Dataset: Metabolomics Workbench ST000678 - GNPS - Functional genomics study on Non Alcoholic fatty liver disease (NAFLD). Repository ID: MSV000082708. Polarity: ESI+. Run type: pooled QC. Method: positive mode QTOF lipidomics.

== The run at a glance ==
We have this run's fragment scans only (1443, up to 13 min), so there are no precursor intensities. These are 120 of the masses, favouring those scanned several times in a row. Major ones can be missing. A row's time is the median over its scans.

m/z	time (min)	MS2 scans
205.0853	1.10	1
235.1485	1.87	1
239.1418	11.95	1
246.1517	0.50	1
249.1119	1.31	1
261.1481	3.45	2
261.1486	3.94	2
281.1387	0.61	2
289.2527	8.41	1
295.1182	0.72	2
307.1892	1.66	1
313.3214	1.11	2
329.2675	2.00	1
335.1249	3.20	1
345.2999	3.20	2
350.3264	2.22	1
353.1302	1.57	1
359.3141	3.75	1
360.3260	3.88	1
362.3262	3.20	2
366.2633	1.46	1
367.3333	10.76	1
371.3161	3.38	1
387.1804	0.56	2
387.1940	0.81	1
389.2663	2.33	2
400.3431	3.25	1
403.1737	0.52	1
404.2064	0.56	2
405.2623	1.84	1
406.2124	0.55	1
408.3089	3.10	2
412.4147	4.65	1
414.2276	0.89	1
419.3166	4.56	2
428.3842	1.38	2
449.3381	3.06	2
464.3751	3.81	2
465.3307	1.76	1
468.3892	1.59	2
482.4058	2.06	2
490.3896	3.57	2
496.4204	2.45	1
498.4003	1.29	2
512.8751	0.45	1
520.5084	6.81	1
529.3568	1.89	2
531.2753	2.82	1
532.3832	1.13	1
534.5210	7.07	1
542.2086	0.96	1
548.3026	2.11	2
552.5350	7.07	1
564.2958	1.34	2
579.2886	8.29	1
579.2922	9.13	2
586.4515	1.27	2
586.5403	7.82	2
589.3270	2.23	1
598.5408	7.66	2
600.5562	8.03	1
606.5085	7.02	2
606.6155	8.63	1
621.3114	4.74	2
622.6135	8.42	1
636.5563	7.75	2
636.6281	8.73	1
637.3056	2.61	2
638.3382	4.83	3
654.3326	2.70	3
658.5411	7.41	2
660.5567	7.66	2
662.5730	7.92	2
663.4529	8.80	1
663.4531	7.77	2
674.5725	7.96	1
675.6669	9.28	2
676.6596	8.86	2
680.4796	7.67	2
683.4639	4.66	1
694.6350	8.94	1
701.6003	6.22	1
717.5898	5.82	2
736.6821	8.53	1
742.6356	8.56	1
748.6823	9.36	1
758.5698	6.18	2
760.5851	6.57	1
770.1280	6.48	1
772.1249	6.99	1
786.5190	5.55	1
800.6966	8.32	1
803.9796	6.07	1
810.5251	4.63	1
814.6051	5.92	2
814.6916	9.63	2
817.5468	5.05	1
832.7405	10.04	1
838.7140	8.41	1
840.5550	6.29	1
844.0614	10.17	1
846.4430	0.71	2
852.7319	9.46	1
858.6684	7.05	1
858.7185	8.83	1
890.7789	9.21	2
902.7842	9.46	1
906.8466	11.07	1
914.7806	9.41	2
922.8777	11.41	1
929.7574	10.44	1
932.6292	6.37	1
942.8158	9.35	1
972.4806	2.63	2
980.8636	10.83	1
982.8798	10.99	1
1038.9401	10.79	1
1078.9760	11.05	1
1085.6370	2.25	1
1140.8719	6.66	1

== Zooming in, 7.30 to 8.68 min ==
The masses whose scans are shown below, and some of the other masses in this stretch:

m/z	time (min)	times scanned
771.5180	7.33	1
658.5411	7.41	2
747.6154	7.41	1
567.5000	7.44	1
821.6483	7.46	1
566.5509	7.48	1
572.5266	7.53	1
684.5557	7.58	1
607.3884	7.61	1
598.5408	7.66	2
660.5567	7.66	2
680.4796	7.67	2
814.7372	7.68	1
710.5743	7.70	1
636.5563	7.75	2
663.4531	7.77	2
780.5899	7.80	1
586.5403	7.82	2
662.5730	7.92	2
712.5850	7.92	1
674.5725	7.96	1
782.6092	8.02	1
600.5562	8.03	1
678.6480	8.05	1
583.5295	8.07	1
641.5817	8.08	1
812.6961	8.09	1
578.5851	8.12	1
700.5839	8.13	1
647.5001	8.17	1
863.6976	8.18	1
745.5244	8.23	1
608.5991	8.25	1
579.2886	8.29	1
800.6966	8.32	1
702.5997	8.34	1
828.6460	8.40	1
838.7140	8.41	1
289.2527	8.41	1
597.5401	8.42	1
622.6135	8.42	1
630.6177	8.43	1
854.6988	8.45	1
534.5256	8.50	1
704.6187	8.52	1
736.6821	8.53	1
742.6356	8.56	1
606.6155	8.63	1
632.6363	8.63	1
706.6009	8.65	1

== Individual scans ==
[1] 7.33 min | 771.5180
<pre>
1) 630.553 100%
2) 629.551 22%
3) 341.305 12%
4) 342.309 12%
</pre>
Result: Best ion formula, uncertain: C42H76O10P+.
Peaks: m/z 341.305 C21H41O3+; m/z 629.551 C41H73O4+

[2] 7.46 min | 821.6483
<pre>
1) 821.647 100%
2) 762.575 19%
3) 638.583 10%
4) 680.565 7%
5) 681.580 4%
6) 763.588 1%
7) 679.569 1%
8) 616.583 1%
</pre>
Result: Ion C46H91N2NaO6P+, likely [M+Na]+ of C46H91N2O6P; structure open. Class: Sphingolipids.
Peaks: m/z 762.575 C43H82NNaO6P+ (C3H9N lost); m/z 821.647 C46H91N2NaO6P+ (precursor)

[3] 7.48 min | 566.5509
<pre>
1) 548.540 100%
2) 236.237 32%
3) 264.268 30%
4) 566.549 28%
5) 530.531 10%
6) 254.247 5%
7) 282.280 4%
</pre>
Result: Ion C36H72NO3+, likely [M+H]+ of C36H71NO3; structure open. Class: Sphingolipids.
Peaks: m/z 236.237 C16H30N+; m/z 254.247 C16H32NO+; m/z 264.268 C18H34N+; m/z 282.280 C18H36NO+; m/z 530.531 C36H68NO+ (2 H2O lost); m/z 548.540 C36H70NO2+ (H2O lost); m/z 566.549 C36H72NO3+ (precursor)

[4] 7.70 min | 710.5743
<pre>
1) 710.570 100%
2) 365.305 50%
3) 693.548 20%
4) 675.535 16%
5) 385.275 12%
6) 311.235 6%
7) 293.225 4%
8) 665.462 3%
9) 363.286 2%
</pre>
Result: Composition C45H76NO5+; not identified further. Class: Glycerolipids.
Peaks: m/z 293.225 C22H29+; m/z 311.235 C22H31O+; m/z 365.305 C23H41O3+; m/z 675.535 C45H71O4+ (H2O + NH3 lost); m/z 693.548 C45H73O5+ (NH3 lost); m/z 710.570 C45H76NO5+ (precursor)

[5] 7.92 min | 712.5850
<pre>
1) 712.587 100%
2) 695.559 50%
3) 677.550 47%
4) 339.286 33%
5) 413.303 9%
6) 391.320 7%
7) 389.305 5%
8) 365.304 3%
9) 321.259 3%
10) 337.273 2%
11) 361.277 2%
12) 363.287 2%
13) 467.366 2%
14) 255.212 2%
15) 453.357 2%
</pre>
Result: Ion C45H78NO5+, likely [M+NH4]+ of C45H74O5; structure open. Class: Glycerolipids.
Peaks: m/z 321.259 C24H33+; m/z 337.273 C21H37O3+; m/z 363.287 C23H39O3+; m/z 365.304 C23H41O3+; m/z 389.305 C25H41O3+; m/z 391.320 C25H43O3+; m/z 413.303 C27H41O3+; m/z 677.550 C45H73O4+ (H2O + NH3 lost); m/z 695.559 C45H75O5+ (NH3 lost); m/z 712.587 C45H78NO5+ (precursor)

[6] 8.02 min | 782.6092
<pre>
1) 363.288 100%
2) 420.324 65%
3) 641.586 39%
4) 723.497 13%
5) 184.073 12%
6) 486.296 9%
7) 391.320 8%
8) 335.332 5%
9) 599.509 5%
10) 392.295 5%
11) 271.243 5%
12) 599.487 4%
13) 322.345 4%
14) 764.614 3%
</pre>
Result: Composition C45H85NO7P+; not identified further. Class: Glycerophospholipids.
Peaks: m/z 184.073 C5H15NO4P+; m/z 271.243 C20H31+; m/z 335.332 C23H43O+; m/z 363.288 C23H39O3+; m/z 391.320 C25H43O3+; m/z 392.295 C27H38NO+; m/z 486.296 C25H45NO6P+; m/z 641.586 C43H77O3+

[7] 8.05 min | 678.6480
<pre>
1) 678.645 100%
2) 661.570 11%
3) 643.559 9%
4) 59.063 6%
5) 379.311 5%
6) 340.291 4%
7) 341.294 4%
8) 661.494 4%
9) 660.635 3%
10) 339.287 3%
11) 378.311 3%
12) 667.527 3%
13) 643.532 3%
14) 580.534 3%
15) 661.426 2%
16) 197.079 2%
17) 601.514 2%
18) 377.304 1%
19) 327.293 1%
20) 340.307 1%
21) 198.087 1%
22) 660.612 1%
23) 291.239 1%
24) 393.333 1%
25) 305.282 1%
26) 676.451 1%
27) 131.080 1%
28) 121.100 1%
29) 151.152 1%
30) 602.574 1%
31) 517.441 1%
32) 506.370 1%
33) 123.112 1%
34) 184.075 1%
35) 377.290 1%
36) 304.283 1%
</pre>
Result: Neutral losses: H2O to 660.635. By mass alone: 121.100 C9H13+.

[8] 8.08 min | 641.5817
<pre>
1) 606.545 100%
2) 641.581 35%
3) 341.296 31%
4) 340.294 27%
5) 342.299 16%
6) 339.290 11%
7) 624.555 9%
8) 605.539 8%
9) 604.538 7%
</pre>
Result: Composition C38H77N2O5+; not identified further. This ion alone may not settle the call.
Peaks: m/z 339.290 C21H39O3+; m/z 341.296 C23H37N2+; m/z 342.299 C20H40NO3+; m/z 606.545 C38H72NO4+ (H2O + NH3 lost); m/z 624.555 C38H74NO5+ (NH3 lost); m/z 641.581 C38H77N2O5+ (precursor)

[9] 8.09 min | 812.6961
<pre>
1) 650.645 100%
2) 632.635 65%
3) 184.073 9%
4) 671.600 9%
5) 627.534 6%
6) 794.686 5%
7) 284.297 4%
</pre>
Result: Ion C48H94NO8+, likely [M+H]+ of C48H93NO8; structure open.
Peaks: m/z 632.635 C42H82NO2+; m/z 650.645 C42H84NO3+; m/z 794.686 C48H92NO7+ (H2O lost)

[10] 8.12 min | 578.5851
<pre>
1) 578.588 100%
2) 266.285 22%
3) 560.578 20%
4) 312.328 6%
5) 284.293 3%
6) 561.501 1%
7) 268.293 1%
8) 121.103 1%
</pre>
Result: Composition C38H76NO2+; not identified further.
Peaks: m/z 266.285 C18H36N+; m/z 284.293 C18H38NO+; m/z 560.578 C38H74NO+ (H2O lost); m/z 578.588 C38H76NO2+ (precursor)

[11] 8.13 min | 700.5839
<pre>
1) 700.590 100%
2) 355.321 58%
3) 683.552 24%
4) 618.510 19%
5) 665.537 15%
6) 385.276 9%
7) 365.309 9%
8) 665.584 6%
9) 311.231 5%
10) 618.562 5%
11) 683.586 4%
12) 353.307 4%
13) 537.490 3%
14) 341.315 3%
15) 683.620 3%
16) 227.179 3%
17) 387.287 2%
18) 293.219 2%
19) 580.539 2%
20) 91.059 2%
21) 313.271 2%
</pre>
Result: Composition C44H78NO5+; not identified further. Class: Glycerolipids.
Peaks: m/z 227.179 C17H23+; m/z 355.321 C22H43O3+; m/z 365.309 C26H39N+•; m/z 385.276 C28H35N+•; m/z 618.510 C38H68NO5+ (C6H10 lost); m/z 618.562 C43H72NO+; m/z 700.590 C44H78NO5+ (precursor)

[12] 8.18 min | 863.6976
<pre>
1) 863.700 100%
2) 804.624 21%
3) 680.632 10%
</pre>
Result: Ion C49H97N2NaO6P+, likely [M+Na]+ of C49H97N2O6P; structure open. Class: Sphingolipids.
Peaks: m/z 804.624 C46H88NNaO6P+ (C3H9N lost); m/z 863.700 C49H97N2NaO6P+ (precursor)

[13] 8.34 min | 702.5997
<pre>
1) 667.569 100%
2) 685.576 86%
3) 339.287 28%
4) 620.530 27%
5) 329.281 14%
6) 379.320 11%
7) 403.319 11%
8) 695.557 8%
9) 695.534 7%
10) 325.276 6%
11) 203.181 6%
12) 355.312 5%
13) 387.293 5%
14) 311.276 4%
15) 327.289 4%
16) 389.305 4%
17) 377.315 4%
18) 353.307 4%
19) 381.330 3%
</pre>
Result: Lipid: DG 41:5 (C44H76O5, [M+NH4]+). Sum composition; the individual chains are not resolved.
Peaks: m/z 339.287 C21H39O3+; m/z 379.320 C24H43O3+; m/z 403.319 C26H43O3+; m/z 667.569 C44H75O4+ (H2O + NH3 lost); m/z 685.576 C44H77O5+ (NH3 lost)

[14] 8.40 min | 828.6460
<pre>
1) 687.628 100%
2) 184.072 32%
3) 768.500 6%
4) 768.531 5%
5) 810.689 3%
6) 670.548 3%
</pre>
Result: Composition C47H91NO8P+; not identified further. Class: Glycerophospholipids.
Peaks: m/z 184.072 C5H15NO4P+; m/z 687.628 C45H83O4+

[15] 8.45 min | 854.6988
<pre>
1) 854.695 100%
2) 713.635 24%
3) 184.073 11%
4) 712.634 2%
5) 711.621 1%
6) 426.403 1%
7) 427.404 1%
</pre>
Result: Best ion formula, uncertain: C50H97NO7P+.
Peaks: m/z 184.073 C5H15NO4P+; m/z 712.634 C43H87NO4P+; m/z 854.695 C50H97NO7P+ (precursor)

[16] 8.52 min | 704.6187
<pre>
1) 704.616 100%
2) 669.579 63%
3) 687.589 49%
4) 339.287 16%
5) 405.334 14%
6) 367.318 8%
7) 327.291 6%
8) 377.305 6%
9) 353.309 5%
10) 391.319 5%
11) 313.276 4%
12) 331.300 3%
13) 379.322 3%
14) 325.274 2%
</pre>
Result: diacylglycerol; DG 41:4; C44H78O5; [M+NH4]+. Sum composition; the individual chains are not resolved.
Peaks: m/z 331.300 C23H39O+; m/z 339.287 C21H39O3+; m/z 377.305 C24H41O3+; m/z 391.319 C25H43O3+; m/z 405.334 C26H45O3+; m/z 669.579 C44H77O4+ (H2O + NH3 lost); m/z 687.589 C44H79O5+ (NH3 lost); m/z 704.616 C44H82NO5+ (precursor)

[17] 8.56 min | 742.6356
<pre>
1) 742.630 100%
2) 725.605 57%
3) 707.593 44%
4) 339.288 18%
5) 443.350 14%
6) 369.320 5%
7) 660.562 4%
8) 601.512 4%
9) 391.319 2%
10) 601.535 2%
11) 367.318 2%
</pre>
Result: Lipid: DG 18:1_26:5 (C47H80O5, [M+NH4]+). Double-bond positions are not determined.
Peaks: m/z 339.288 C21H39O3+; m/z 391.319 C25H43O3+; m/z 443.350 C29H47O3+; m/z 707.593 C47H79O4+ (H2O + NH3 lost); m/z 725.605 C47H81O5+ (NH3 lost); m/z 742.630 C47H84NO5+ (precursor)

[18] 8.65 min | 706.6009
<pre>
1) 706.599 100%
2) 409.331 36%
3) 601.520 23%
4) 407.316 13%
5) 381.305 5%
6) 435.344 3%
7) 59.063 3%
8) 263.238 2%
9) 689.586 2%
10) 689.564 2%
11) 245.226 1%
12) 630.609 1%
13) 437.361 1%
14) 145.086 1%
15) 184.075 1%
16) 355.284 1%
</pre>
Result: Ion C43H80NO6+, likely [M+NH4]+ of C43H76O6; structure open. Class: Glycerolipids.
Peaks: m/z 263.238 C18H31O+; m/z 407.316 C25H43O4+; m/z 409.331 C25H45O4+; m/z 435.344 C27H47O4+; m/z 601.520 C39H69O4+; m/z 706.599 C43H80NO6+ (precursor)

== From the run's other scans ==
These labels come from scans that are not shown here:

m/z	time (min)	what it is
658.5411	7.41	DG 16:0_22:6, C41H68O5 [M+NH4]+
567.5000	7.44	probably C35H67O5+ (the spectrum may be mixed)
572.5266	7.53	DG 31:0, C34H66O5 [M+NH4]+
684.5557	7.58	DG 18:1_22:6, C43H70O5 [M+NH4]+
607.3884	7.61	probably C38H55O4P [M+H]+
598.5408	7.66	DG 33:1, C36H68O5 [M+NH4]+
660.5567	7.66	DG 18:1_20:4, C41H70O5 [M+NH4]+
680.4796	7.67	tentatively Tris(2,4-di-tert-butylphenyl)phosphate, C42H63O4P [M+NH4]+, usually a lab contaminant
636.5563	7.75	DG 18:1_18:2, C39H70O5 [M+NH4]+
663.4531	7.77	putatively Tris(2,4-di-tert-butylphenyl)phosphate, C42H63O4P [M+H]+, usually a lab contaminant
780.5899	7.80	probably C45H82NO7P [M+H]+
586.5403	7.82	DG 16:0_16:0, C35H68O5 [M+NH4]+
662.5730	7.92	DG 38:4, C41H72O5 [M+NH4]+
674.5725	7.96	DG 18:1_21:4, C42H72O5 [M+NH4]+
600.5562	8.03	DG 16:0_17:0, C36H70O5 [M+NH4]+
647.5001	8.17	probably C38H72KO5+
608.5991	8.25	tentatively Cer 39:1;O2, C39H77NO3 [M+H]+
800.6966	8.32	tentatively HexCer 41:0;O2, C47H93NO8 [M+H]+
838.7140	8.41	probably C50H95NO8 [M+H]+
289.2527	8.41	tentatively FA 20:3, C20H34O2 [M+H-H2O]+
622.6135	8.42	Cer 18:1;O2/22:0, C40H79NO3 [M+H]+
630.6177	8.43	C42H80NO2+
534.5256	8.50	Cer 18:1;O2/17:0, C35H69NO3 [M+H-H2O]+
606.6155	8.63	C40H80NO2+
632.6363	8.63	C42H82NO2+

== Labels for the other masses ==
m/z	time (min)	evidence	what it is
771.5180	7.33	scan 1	tentatively C42H76O10P+
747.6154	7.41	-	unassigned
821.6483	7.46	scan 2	probably C46H91N2O6P [M+Na]+
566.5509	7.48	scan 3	probably C36H71NO3 [M+H]+
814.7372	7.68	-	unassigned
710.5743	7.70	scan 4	C45H76NO5+
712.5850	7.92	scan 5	probably C45H74O5 [M+NH4]+
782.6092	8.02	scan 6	C45H85NO7P+
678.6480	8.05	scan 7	unassigned
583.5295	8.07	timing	probably [M+H]+ of the molecule that gives 600.5562 (DG 16:0_17:0)
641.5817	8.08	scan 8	probably C38H77N2O5+
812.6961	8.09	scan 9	probably C48H93NO8 [M+H]+
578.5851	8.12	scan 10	C38H76NO2+
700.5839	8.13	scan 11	C44H78NO5+
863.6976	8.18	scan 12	probably C49H97N2O6P [M+Na]+
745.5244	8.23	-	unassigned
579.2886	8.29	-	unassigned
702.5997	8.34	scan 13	DG 41:5, C44H76O5 [M+NH4]+
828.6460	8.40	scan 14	C47H91NO8P+
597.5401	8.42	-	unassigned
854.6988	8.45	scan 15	tentatively C50H97NO7P+
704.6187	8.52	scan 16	DG 41:4, C44H78O5 [M+NH4]+
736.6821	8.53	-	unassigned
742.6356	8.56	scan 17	DG 18:1_26:5, C47H80O5 [M+NH4]+
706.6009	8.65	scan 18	probably C43H76O6 [M+NH4]+

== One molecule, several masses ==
- At 8.03 min, 2 masses probably come from one molecule, DG 16:0_17:0 (C36H70O5): 600.5562 [M+NH4]+ and 583.5295 [M+H]+.